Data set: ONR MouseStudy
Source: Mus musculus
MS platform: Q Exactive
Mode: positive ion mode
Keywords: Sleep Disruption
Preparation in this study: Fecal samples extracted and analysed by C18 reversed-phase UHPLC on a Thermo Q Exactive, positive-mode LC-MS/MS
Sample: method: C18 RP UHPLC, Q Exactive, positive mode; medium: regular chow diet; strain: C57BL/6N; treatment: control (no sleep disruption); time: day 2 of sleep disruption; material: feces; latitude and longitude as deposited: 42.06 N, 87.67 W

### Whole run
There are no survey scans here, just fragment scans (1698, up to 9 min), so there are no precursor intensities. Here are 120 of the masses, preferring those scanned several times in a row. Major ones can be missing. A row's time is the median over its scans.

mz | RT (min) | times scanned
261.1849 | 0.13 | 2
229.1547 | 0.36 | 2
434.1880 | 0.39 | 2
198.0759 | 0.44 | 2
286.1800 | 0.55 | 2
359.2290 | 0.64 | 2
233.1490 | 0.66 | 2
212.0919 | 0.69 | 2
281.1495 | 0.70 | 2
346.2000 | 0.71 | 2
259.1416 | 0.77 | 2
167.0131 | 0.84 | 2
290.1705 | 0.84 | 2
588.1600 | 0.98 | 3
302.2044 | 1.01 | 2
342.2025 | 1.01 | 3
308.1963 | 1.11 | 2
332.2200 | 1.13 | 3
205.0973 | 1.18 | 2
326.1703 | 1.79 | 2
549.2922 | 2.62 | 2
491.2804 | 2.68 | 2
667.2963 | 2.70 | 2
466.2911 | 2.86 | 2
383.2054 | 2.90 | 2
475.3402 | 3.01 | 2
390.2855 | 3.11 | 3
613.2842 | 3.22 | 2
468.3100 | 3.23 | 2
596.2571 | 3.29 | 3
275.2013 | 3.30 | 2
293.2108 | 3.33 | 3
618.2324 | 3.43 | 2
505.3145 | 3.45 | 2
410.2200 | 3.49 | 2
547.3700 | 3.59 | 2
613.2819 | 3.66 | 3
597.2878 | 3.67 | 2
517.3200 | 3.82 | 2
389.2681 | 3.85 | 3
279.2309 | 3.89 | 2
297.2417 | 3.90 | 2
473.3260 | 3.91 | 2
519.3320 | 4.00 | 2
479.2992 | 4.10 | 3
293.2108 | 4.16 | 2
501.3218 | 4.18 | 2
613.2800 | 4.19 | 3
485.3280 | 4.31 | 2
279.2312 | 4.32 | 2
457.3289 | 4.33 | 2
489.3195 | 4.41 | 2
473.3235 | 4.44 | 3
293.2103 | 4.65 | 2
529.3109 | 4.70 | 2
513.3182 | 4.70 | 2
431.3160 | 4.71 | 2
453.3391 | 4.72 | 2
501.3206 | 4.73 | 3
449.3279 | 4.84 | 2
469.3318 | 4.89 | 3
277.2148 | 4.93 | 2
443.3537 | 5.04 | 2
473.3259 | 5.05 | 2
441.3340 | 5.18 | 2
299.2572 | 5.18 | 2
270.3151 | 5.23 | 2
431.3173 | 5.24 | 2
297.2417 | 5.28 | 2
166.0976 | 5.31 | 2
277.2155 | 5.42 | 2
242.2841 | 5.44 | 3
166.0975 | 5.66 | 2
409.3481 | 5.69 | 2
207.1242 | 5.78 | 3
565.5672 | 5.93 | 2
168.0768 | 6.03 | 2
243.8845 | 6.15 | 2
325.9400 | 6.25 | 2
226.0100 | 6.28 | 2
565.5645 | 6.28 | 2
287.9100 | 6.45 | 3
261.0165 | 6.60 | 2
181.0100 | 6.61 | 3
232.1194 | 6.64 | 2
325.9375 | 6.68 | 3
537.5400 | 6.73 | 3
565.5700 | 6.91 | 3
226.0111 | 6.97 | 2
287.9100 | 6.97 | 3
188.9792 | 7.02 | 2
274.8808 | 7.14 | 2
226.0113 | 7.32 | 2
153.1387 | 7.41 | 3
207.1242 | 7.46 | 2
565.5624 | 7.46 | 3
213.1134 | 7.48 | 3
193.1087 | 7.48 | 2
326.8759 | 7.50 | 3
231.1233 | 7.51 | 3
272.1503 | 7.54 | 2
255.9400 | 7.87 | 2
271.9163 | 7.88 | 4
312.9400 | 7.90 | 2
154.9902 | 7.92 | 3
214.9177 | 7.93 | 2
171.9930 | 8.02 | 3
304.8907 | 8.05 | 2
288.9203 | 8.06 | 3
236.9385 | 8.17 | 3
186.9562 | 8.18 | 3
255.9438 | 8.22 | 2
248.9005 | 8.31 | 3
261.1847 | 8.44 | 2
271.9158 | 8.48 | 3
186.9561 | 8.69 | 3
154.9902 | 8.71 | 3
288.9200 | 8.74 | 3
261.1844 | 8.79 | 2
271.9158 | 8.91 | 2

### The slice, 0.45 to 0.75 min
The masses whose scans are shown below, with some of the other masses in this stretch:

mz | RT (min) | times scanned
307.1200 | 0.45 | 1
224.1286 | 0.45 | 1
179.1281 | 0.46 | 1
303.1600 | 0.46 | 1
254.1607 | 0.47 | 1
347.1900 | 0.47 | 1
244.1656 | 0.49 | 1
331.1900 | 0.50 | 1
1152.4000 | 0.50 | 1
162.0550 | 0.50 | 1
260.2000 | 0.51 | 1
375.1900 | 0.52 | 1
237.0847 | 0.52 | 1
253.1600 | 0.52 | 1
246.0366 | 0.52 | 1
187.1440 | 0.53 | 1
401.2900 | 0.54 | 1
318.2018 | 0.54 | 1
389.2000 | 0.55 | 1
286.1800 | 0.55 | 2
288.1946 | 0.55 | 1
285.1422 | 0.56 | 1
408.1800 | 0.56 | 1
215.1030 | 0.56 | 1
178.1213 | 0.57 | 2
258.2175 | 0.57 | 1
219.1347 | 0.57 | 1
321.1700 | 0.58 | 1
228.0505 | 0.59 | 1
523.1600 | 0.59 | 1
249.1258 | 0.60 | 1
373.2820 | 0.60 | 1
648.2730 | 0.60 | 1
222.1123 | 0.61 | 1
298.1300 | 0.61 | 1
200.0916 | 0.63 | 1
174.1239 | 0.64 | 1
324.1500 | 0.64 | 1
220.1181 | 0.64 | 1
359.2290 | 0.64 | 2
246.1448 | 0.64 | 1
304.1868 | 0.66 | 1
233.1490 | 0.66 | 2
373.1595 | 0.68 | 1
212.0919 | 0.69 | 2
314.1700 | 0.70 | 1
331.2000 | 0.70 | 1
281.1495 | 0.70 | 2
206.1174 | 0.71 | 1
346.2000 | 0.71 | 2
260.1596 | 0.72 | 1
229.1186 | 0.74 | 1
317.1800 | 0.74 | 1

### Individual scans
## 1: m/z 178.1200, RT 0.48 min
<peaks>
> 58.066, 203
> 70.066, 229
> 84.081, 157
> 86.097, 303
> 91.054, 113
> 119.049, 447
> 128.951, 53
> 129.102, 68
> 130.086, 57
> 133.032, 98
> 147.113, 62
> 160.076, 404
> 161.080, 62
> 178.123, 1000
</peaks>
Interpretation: Likely formula C11H15NO ([M+H]+, ion C11H16NO+). Estimated probability 0.88.
Peak formulas, by exact mass:
m/z 178.123 C11H16NO+ precursor
m/z 119.049 C8H7O+ (C3H9N lost)
m/z 91.054 C7H7+ (C4H9NO lost)
m/z 86.097 C5H12N+ (C6H4O lost)
m/z 84.081 C5H10N+ (C6H6O lost)
m/z 70.066 C4H8N+
m/z 58.066 C3H8N+

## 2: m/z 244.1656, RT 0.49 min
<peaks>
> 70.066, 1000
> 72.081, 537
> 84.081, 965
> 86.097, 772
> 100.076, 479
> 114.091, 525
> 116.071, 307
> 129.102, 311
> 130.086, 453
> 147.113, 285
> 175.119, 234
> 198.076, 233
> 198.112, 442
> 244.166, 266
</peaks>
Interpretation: Best ion formula, uncertain: C11H22N3O3+. Estimated probability 0.78.
Peak formulas, by exact mass:
m/z 244.166 C11H22N3O3+ precursor
m/z 198.112 C10H16NO3+ (CH6N2 lost)
m/z 147.113 C6H15N2O2+ (C5H7NO lost)
m/z 130.086 C6H12NO2+
m/z 129.102 C6H13N2O+
m/z 116.071 C5H10NO2+
m/z 114.091 C6H12NO+
m/z 100.076 C5H10NO+
m/z 86.097 C5H12N+
m/z 84.081 C5H10N+
m/z 72.081 C4H10N+
m/z 70.066 C4H8N+

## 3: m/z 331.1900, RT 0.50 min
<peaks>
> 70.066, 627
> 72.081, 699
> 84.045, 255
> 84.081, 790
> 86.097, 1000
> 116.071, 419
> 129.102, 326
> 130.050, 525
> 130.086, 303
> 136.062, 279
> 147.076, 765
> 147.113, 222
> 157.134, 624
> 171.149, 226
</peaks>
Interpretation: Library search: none. No formula scored well. Small ions: 130.050 C5H8NO3+, 116.071 C5H10NO2+, 86.097 C5H12N+, 84.081 C5H10N+, 84.045 C4H6NO+, 72.081 C4H10N+, 70.066 C4H8N+.

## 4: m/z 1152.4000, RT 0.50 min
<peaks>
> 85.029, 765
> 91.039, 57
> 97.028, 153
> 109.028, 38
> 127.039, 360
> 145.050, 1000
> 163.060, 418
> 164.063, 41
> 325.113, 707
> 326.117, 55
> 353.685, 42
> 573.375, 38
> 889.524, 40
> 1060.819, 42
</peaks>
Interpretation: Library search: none. No formula scored well. Small ions: 91.039 C3H7O3+, 85.029 C4H5O2+.

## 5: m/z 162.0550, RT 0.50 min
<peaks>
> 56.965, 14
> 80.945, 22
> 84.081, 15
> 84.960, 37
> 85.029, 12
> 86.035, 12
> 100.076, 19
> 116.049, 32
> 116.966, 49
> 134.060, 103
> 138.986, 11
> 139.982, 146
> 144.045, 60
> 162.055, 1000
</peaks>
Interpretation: Likely formula C9H7NO2 ([M+H]+, ion C9H8NO2+).

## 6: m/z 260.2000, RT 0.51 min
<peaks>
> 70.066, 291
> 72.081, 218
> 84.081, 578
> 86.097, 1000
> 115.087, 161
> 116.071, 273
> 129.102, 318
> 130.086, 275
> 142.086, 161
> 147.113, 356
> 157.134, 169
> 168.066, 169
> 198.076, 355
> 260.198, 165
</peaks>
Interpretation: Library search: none. No formula scored well. Small ions: 86.097 C5H12N+, 84.081 C5H10N+, 72.081 C4H10N+, 70.066 C4H8N+.

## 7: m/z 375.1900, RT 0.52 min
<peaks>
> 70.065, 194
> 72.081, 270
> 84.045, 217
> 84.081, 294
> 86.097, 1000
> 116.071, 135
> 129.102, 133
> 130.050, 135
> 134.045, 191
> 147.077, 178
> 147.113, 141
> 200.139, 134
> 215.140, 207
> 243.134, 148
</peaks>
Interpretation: Likely formula C15H26N4O7 ([M+H]+, ion C15H27N4O7+). Estimated probability 0.82.
Peak formulas, by exact mass:
m/z 243.134 C11H19N2O4+
m/z 215.140 C10H19N2O3+
m/z 200.139 C9H18N3O2+
m/z 147.113 C6H15N2O2+
m/z 147.077 C5H11N2O3+
m/z 134.045 C4H8NO4+
m/z 130.050 C5H8NO3+
m/z 129.102 C6H13N2O+
m/z 116.071 C5H10NO2+
m/z 86.097 C5H12N+
m/z 84.081 C5H10N+
m/z 84.045 C4H6NO+
m/z 72.081 C4H10N+
m/z 70.065 C4H8N+

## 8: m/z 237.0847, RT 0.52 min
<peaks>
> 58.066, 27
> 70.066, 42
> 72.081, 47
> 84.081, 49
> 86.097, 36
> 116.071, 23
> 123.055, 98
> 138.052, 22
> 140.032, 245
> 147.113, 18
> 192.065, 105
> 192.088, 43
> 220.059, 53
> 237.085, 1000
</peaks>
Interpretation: Best ion formula, uncertain: C9H14N2NaO4+. Estimated probability 0.74.
Peak formulas, by exact mass:
m/z 237.085 C9H14N2NaO4+ precursor
m/z 220.059 C9H11NNaO4+ (NH3 lost)
m/z 140.032 C4H7NNaO3+ (C5H7NO lost)
m/z 138.052 C5H9NNaO2+ (C4H5NO2 lost)
m/z 123.055 C6H7N2O+
m/z 116.071 C5H10NO2+
m/z 86.097 C5H12N+
m/z 84.081 C5H10N+
m/z 72.081 C4H10N+
m/z 70.066 C4H8N+
m/z 58.066 C3H8N+

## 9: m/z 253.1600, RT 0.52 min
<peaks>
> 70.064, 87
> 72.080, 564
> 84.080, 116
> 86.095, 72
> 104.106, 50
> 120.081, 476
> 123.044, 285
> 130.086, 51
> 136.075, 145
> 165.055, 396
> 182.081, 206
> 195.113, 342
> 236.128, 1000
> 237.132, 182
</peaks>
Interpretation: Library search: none. No formula scored well.

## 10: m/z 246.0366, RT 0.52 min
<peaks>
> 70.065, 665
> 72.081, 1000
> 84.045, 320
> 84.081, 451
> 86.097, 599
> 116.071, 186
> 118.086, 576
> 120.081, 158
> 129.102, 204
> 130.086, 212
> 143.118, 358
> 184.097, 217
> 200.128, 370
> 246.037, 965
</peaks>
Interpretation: The ion is C10H9NNaO5+. Another ion of the same compound would help confirm this. Much of the strong signal is not assigned to this ion.

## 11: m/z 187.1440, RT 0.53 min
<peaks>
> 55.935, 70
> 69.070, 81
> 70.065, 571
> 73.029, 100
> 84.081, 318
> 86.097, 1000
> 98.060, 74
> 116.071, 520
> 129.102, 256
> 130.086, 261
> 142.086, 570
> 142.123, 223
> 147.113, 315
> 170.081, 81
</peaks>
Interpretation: Best ion formula, uncertain: C9H19N2O2+. Estimated probability 0.69.
Peak formulas, by exact mass:
m/z 147.113 C6H15N2O2+ (C3H4 lost)
m/z 142.123 C8H16NO+ (CH3NO lost)
m/z 142.086 C7H12NO2+ (C2H7N lost)
m/z 130.086 C6H12NO2+ (C3H7N lost)
m/z 129.102 C6H13N2O+ (C3H6O lost)
m/z 116.071 C5H10NO2+ (C4H9N lost)
m/z 98.060 C5H8NO+ (C4H11NO lost)
m/z 86.097 C5H12N+
m/z 84.081 C5H10N+
m/z 73.029 C3H5O2+
m/z 70.065 C4H8N+
m/z 69.070 C5H9+

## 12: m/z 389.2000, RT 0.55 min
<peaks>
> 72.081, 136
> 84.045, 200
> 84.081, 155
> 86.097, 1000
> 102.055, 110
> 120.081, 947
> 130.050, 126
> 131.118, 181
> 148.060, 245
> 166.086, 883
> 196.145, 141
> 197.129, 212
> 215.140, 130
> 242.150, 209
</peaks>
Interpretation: Tentatively Leu-Glu-Gln, CC(C)CC(N)C(=O)NC(CCC(=O)O)C(=O)NC(CCC(N)=O)C(=O)O or a related isomer (C16H28N4O7, [M+H]+). Estimated probability 0.51. Class: Polypeptides.
Peak formulas, by exact mass:
m/z 242.150 C11H20N3O3+
m/z 215.140 C10H19N2O3+
m/z 197.129 C10H17N2O2+
m/z 196.145 C10H18N3O+
m/z 166.086 C9H12NO2+
m/z 148.060 C5H10NO4+
m/z 131.118 C6H15N2O+
m/z 130.050 C5H8NO3+
m/z 120.081 C8H10N+
m/z 102.055 C4H8NO2+
m/z 86.097 C5H12N+
m/z 84.081 C5H10N+
m/z 84.045 C4H6NO+
m/z 72.081 C4H10N+

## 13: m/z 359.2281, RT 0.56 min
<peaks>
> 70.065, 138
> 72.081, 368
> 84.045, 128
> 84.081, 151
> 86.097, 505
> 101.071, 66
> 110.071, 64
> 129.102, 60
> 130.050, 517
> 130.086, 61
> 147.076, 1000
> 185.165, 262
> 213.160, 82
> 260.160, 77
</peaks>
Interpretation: Likely formula C16H30N4O5 ([M+H]+, ion C16H31N4O5+). Estimated probability 0.98. Class: Polypeptides.
Candidates for C16H30N4O5 [M+H]+, with the chance of each:
Val-Leu-Gln, CC(C)CC(NC(=O)C(N)C(C)C)C(=O)NC(CCC(N)=O)C(=O)O, p=21%
Val-Ile-Gln, CCC(C)C(NC(=O)C(N)C(C)C)C(=O)NC(CCC(N)=O)C(=O)O, p=12%
none of these, p=67%
Peak formulas, by exact mass:
m/z 260.160 C11H22N3O4+ (C5H9NO lost)
m/z 213.160 C11H21N2O2+
m/z 185.165 C10H21N2O+
m/z 147.076 C5H11N2O3+
m/z 130.086 C6H12NO2+
m/z 130.050 C5H8NO3+
m/z 129.102 C6H13N2O+
m/z 110.071 C5H8N3+
m/z 101.071 C4H9N2O+
m/z 86.097 C5H12N+
m/z 84.081 C5H10N+
m/z 84.045 C4H6NO+
m/z 72.081 C4H10N+
m/z 70.065 C4H8N+

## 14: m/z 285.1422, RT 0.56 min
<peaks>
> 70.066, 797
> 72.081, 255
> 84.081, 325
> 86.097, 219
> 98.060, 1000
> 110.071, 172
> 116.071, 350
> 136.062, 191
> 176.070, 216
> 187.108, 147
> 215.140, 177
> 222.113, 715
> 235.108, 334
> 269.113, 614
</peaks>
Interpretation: Best ion formula, uncertain: C13H21N2O5+. A better scan would help confirm this. Estimated probability 0.82.
Peak formulas, by exact mass:
m/z 269.113 C12H17N2O5+ (CH4 lost)
m/z 235.108 C12H15N2O3+
m/z 222.113 C12H16NO3+ (CH5NO2 lost)
m/z 215.140 C10H19N2O3+ (C3H2O2 lost)
m/z 187.108 C8H15N2O3+ (C5H6O2 lost)
m/z 176.070 C10H10NO2+
m/z 136.062 C4H10NO4+
m/z 116.071 C5H10NO2+
m/z 98.060 C5H8NO+
m/z 86.097 C5H12N+
m/z 84.081 C5H10N+
m/z 72.081 C4H10N+
m/z 70.066 C4H8N+

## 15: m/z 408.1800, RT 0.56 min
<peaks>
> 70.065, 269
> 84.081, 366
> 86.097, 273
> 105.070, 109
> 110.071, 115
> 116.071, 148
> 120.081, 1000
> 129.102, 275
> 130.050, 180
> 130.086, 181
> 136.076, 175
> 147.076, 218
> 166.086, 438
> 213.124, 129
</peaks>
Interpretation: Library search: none. Ranked ion formulas (unconfirmed): C16H30N3O7S+ 0.08. Small ions: 130.050 C5H8NO3+, 120.081 C8H10N+, 116.071 C5H10NO2+, 105.070 C8H9+, 86.097 C5H12N+, 84.081 C5H10N+, 70.065 C4H8N+.

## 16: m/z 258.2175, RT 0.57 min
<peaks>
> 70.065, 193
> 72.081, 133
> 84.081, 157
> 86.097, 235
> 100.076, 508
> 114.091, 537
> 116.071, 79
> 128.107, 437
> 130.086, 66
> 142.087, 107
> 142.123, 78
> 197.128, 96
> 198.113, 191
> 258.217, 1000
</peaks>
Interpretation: Likely formula C13H27N3O2 ([M+H]+, ion C13H28N3O2+). Estimated probability 0.76.
Peak formulas, by exact mass:
m/z 258.217 C13H28N3O2+ precursor
m/z 142.123 C8H16NO+
m/z 142.087 C7H12NO2+
m/z 130.086 C6H12NO2+
m/z 128.107 C7H14NO+
m/z 116.071 C5H10NO2+
m/z 114.091 C6H12NO+
m/z 100.076 C5H10NO+
m/z 86.097 C5H12N+
m/z 84.081 C5H10N+
m/z 72.081 C4H10N+
m/z 70.065 C4H8N+

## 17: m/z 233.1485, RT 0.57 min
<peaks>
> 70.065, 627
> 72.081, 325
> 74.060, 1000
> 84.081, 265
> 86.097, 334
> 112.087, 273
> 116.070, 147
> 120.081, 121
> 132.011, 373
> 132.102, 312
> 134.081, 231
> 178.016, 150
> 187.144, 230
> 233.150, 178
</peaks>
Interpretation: Tentatively Threonylleucine, CC(C)CC(NC(=O)C(N)C(C)O)C(=O)O or a related isomer (C10H20N2O4, [M+H]+). Estimated probability 0.51. Class: Carboxylic acids and derivatives.
Peak formulas, by exact mass:
m/z 233.150 C10H21N2O4+ precursor
m/z 187.144 C9H19N2O2+ (CH2O2 lost)
m/z 134.081 C5H12NO3+ (C5H9NO lost)
m/z 132.102 C6H14NO2+
m/z 120.081 C8H10N+
m/z 116.070 C5H10NO2+
m/z 86.097 C5H12N+
m/z 84.081 C5H10N+
m/z 74.060 C3H8NO+
m/z 72.081 C4H10N+
m/z 70.065 C4H8N+

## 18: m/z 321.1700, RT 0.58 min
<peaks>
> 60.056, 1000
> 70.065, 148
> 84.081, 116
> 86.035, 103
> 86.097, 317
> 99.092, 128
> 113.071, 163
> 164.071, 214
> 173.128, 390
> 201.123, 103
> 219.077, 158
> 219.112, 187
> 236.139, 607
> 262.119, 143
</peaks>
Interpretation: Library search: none. No formula scored well. Small ions: 113.071 C5H9N2O+, 99.092 C5H11N2+, 86.097 C5H12N+, 84.081 C5H10N+, 70.065 C4H8N+.

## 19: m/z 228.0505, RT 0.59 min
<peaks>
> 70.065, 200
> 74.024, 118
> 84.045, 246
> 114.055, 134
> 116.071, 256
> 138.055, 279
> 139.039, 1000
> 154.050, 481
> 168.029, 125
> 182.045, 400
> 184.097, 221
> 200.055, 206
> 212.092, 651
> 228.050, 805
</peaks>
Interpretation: Likely formula C9H9NO6 ([M+H]+, ion C9H10NO6+). Estimated probability 0.77.
Peak formulas, by exact mass:
m/z 228.050 C9H10NO6+ precursor
m/z 200.055 C8H10NO5+ (CO lost)
m/z 182.045 C8H8NO4+ (CH2O2 lost)
m/z 168.029 C7H6NO4+ (C2H4O2 lost)
m/z 154.050 C7H8NO3+ (C2H2O3 lost)
m/z 139.039 C7H7O3+ (C2H3NO3 lost)
m/z 138.055 C7H8NO2+ (C2H2O4 lost)
m/z 114.055 C5H8NO2+
m/z 84.045 C4H6NO+
m/z 74.024 C2H4NO2+

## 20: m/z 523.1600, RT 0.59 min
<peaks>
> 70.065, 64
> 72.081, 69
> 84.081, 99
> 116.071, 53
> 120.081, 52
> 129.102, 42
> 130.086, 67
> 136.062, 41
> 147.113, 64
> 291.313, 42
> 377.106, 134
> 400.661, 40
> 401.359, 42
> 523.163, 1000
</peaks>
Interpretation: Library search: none. No formula scored well. Small ions: 120.081 C8H10N+, 116.071 C5H10NO2+, 84.081 C5H10N+, 72.081 C4H10N+, 70.065 C4H8N+.

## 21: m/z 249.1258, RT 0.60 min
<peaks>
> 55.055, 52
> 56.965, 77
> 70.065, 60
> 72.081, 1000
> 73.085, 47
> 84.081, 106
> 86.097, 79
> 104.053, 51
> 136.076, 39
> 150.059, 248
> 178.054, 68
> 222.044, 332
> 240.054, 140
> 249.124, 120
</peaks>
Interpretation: [M+H]+ of C10H20N2O3S; probably CSCCC(NC(=O)C(N)C(C)C)C(=O)O or a near isomer. Estimated probability 0.71. Class: Carboxylic acids and derivatives.
Peak formulas, by exact mass:
m/z 249.124 C10H21N2O3S+ precursor
m/z 178.054 C6H12NO3S+ (C4H9N lost)
m/z 150.059 C5H12NO2S+ (C5H9NO lost)
m/z 104.053 C4H10NS+
m/z 86.097 C5H12N+
m/z 84.081 C5H10N+
m/z 72.081 C4H10N+
m/z 70.065 C4H8N+
m/z 55.055 C4H7+

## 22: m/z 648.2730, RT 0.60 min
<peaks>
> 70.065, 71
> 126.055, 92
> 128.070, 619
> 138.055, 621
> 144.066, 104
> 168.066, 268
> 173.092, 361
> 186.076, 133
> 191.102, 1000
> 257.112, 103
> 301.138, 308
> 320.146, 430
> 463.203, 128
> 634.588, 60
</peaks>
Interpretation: Likely formula C26H41N5O14 ([M+H]+, ion C26H42N5O14+). Estimated probability 0.79.
Candidates, with the chance of each:
CC(=O)NC1C2OCC(O2)C(O)C1OC(C)C(=O)NC(C)C(=O)NC(CCC(=O)NC(CCCC(N)C(=O)O)C(=O)O)C(=O)O as [M+H]+, p=21%
CC(=O)NC1C(O)OC(CO)C(O)C1OC(C)C(=O)NC(C)C(=O)NC(CCC(=O)NC(CCCC(N)C(=O)O)C(=O)O)C(=O)O as [M+H-H2O]+, p=13%
none of these, p=66%
Peak formulas, by exact mass:
m/z 191.102 C7H15N2O4+
m/z 173.092 C7H13N2O3+
m/z 168.066 C8H10NO3+
m/z 144.066 C6H10NO3+
m/z 138.055 C7H8NO2+
m/z 128.070 C6H10NO2+
m/z 126.055 C6H8NO2+
m/z 70.065 C4H8N+

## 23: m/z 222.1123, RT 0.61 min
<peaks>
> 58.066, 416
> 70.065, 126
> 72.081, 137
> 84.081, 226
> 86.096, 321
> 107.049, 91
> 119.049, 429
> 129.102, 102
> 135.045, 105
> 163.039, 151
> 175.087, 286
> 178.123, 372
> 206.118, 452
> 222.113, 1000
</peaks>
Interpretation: Likely formula C12H15NO3 ([M+H]+, ion C12H16NO3+). Estimated probability 0.88.
Peak formulas, by exact mass:
m/z 222.113 C12H16NO3+ precursor
m/z 178.123 C11H16NO+ (CO2 lost)
m/z 163.039 C9H7O3+ (C3H9N lost)
m/z 135.045 C8H7O2+ (C4H9NO lost)
m/z 119.049 C8H7O+
m/z 107.049 C7H7O+
m/z 86.096 C5H12N+
m/z 84.081 C5H10N+
m/z 72.081 C4H10N+
m/z 70.065 C4H8N+
m/z 58.066 C3H8N+

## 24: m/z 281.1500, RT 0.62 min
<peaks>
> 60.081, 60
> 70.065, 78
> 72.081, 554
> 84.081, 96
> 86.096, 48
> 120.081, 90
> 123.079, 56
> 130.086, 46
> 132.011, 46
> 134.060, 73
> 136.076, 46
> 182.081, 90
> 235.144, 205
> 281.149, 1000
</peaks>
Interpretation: Tentatively Val-Tyr, CC(C)C(N)C(=O)NC(Cc1ccc(O)cc1)C(=O)O or a related isomer (C14H20N2O4, [M+H]+). Estimated probability 0.70. Class: Carboxylic acids and derivatives.
Peak formulas, by exact mass:
m/z 281.149 C14H21N2O4+ precursor
m/z 235.144 C13H19N2O2+ (CH2O2 lost)
m/z 182.081 C9H12NO3+ (C5H9NO lost)
m/z 136.076 C8H10NO+
m/z 134.060 C8H8NO+
m/z 130.086 C6H12NO2+
m/z 120.081 C8H10N+
m/z 86.096 C5H12N+
m/z 84.081 C5H10N+
m/z 72.081 C4H10N+
m/z 70.065 C4H8N+
m/z 60.081 C3H10N+

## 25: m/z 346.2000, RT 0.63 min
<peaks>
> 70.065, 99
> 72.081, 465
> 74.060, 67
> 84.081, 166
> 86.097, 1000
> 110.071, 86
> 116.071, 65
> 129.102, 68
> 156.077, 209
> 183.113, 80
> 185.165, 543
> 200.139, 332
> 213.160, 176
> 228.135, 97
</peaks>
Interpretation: Likely formula C15H27N3O6 ([M+H]+, ion C15H28N3O6+). Estimated probability 0.94. Class: Polypeptides.
Candidates for C15H27N3O6 [M+H]+, with the chance of each:
Val-Leu-Asp, CC(C)CC(NC(=O)C(N)C(C)C)C(=O)NC(CC(=O)O)C(=O)O, p=11%
Val-Ile-Asp, CCC(C)C(NC(=O)C(N)C(C)C)C(=O)NC(CC(=O)O)C(=O)O, p=5%
Leu-Val-Asp, CC(C)CC(N)C(=O)NC(C(=O)NC(CC(=O)O)C(=O)O)C(C)C, p=3%
none of these, p=81%
Peak formulas, by exact mass:
m/z 228.135 C10H18N3O3+
m/z 213.160 C11H21N2O2+
m/z 200.139 C9H18N3O2+
m/z 185.165 C10H21N2O+
m/z 183.113 C9H15N2O2+
m/z 156.077 C6H10N3O2+
m/z 129.102 C6H13N2O+
m/z 116.071 C5H10NO2+
m/z 110.071 C5H8N3+
m/z 86.097 C5H12N+
m/z 84.081 C5H10N+
m/z 74.060 C3H8NO+
m/z 72.081 C4H10N+
m/z 70.065 C4H8N+

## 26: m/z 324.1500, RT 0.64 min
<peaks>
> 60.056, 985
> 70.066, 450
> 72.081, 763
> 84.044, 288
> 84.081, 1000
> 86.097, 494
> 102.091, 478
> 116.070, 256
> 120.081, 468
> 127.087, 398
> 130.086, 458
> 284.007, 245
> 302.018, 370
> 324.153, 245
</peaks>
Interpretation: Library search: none. No formula scored well. Small ions: 120.081 C8H10N+, 116.070 C5H10NO2+, 86.097 C5H12N+, 84.081 C5H10N+, 84.044 C4H6NO+, 72.081 C4H10N+, 70.066 C4H8N+.

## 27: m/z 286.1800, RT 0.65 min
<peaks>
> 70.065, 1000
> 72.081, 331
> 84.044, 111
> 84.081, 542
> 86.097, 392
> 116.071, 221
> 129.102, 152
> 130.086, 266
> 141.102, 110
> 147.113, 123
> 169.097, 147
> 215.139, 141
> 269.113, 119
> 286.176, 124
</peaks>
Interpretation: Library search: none. Ranked ion formulas (unconfirmed): C18H24NO2+ 0.44. Small ions: 116.071 C5H10NO2+, 86.097 C5H12N+, 84.081 C5H10N+, 84.044 C4H6NO+, 72.081 C4H10N+, 70.065 C4H8N+.

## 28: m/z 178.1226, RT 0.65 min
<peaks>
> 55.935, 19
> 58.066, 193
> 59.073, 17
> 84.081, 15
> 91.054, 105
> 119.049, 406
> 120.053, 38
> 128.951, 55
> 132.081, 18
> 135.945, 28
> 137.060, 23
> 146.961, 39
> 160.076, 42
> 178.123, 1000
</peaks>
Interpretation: Tentatively trimethyl(phenacyl)azanium, C[N+](C)(C)CC(=O)c1ccccc1 or a related isomer (C11H16NO, [M]+). Estimated probability 0.51.
Candidates for C11H16NO [M]+, with the chance of each:
trimethyl(phenacyl)azanium, C[N+](C)(C)CC(=O)c1ccccc1, p=22%
none of these, p=78%
Peak formulas, by exact mass:
m/z 178.123 C11H16NO+ precursor
m/z 132.081 C9H10N+ (C2H6O lost)
m/z 119.049 C8H7O+ (C3H9N lost)
m/z 91.054 C7H7+ (C4H9NO lost)
m/z 58.066 C3H8N+

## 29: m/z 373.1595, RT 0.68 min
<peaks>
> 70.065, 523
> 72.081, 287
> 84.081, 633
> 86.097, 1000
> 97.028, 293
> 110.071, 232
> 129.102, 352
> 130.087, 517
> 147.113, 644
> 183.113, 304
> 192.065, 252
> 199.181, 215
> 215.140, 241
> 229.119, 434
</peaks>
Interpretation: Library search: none. Ranked ion formulas (unconfirmed): C16H25N2O8+ 0.54. If right, neutral C16H24N2O8, [M+H]+. Assuming C16H25N2O8+: assigned product ions: 229.119 C10H17N2O4+, 215.140 C10H19N2O3+, 192.065 C10H10NO3+, 183.113 C9H15N2O2+, 147.113 C6H15N2O2+, 130.087 C6H12NO2+, 129.102 C6H13N2O+, 97.028 C5H5O2+, 86.097 C5H12N+, 84.081 C5H10N+, 72.081 C4H10N+, 70.065 C4H8N+.

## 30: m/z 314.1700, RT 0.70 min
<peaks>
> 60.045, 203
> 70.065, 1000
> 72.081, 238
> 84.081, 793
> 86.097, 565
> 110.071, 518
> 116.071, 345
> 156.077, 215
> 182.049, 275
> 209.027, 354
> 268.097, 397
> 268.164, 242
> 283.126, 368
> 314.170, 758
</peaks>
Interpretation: Likely formula C14H23N3O5 ([M+H]+, ion C14H24N3O5+). Estimated probability 0.75.
Peak formulas, by exact mass:
m/z 314.170 C14H24N3O5+ precursor
m/z 268.164 C13H22N3O3+ (CH2O2 lost)
m/z 156.077 C6H10N3O2+
m/z 116.071 C5H10NO2+
m/z 110.071 C5H8N3+
m/z 86.097 C5H12N+
m/z 84.081 C5H10N+
m/z 72.081 C4H10N+
m/z 70.065 C4H8N+
m/z 60.045 C2H6NO+

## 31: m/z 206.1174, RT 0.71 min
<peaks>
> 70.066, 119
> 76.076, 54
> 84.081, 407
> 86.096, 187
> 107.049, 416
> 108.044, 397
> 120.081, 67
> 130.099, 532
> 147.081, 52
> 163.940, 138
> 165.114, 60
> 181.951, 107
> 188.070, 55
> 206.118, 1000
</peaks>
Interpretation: The ion is C12H16NO2+. Estimated probability 0.98.
Candidates for C12H15NO2 [M+H]+, with the chance of each:
N-cyclopropyl-3-(4-hydroxyphenyl)propanamide, O=C(CCc1ccc(O)cc1)NC1CC1, p=41%
none of these, p=59%
Peak formulas, by exact mass:
m/z 206.118 C12H16NO2+ precursor
m/z 147.081 C10H11O+ (C2H5NO lost)
m/z 120.081 C8H10N+ (C4H6O2 lost)
m/z 108.044 C6H6NO+ (C6H10O lost)
m/z 107.049 C7H7O+ (C5H9NO lost)
m/z 86.096 C5H12N+
m/z 84.081 C5H10N+
m/z 76.076 C3H10NO+
m/z 70.066 C4H8N+

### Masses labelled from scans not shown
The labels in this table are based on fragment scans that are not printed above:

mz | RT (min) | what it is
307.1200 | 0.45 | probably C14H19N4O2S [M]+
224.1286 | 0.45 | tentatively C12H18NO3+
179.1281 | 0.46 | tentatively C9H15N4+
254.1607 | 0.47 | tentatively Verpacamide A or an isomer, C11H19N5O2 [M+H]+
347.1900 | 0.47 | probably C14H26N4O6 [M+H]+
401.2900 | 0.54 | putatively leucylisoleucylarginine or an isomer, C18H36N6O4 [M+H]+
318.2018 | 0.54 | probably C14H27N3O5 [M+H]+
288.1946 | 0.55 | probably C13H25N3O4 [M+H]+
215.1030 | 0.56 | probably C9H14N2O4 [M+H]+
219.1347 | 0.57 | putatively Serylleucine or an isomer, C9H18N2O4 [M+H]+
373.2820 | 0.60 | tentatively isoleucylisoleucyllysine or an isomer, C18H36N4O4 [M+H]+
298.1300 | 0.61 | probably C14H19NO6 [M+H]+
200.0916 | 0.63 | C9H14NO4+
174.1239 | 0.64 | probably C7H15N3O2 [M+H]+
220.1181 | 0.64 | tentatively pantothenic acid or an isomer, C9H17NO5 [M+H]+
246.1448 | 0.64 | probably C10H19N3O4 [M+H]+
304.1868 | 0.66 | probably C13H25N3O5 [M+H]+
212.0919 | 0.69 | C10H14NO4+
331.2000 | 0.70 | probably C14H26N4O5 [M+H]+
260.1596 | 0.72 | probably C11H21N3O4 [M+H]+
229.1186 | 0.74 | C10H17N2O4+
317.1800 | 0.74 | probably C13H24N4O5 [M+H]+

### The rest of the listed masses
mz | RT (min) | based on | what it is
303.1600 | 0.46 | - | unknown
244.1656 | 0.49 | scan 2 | tentatively C11H22N3O3+
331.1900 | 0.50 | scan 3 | unknown
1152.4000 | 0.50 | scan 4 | unknown
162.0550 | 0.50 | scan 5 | probably C9H7NO2 [M+H]+
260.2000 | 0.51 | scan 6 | unknown
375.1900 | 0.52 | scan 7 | probably C15H26N4O7 [M+H]+
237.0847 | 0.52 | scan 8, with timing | probably [M+Na]+ of the molecule that gives 215.1030 (C9H14N2O4)
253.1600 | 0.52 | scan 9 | unknown
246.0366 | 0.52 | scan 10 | probably C10H9NNaO5+ (the spectrum may be mixed)
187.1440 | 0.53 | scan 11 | tentatively C9H19N2O2+
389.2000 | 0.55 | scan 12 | tentatively Leu-Glu-Gln or an isomer, C16H28N4O7 [M+H]+
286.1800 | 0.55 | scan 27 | unknown
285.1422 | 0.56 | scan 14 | tentatively C13H21N2O5+
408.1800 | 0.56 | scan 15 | unknown
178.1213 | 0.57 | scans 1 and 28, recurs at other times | tentatively trimethyl(phenacyl)azanium or an isomer, C11H16NO [M]+ (perhaps background, or a peak's tail)
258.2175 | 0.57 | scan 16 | probably C13H27N3O2 [M+H]+
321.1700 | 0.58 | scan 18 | unknown
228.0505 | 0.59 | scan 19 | probably C9H9NO6 [M+H]+
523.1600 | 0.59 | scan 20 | unknown
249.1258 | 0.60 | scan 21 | likely CSCCC(NC(=O)C(N)C(C)C)C(=O)O or an isomer, C10H20N2O3S [M+H]+
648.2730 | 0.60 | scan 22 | probably C26H41N5O14 [M+H]+
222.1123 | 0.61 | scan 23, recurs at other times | probably C12H15NO3 [M+H]+ (perhaps background, or a peak's tail)
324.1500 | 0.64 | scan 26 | unknown
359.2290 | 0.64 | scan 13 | probably C16H30N4O5 [M+H]+
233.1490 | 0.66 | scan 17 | tentatively Threonylleucine or an isomer, C10H20N2O4 [M+H]+
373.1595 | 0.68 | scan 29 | unknown
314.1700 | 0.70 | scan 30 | probably C14H23N3O5 [M+H]+
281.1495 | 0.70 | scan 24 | tentatively Val-Tyr or an isomer, C14H20N2O4 [M+H]+
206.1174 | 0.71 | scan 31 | C12H16NO2+
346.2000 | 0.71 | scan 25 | probably C15H27N3O6 [M+H]+

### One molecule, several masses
- At 0.56 min, 2 masses probably come from one molecule, C9H14N2O4: 215.1030 [M+H]+ and 237.0847 [M+Na]+.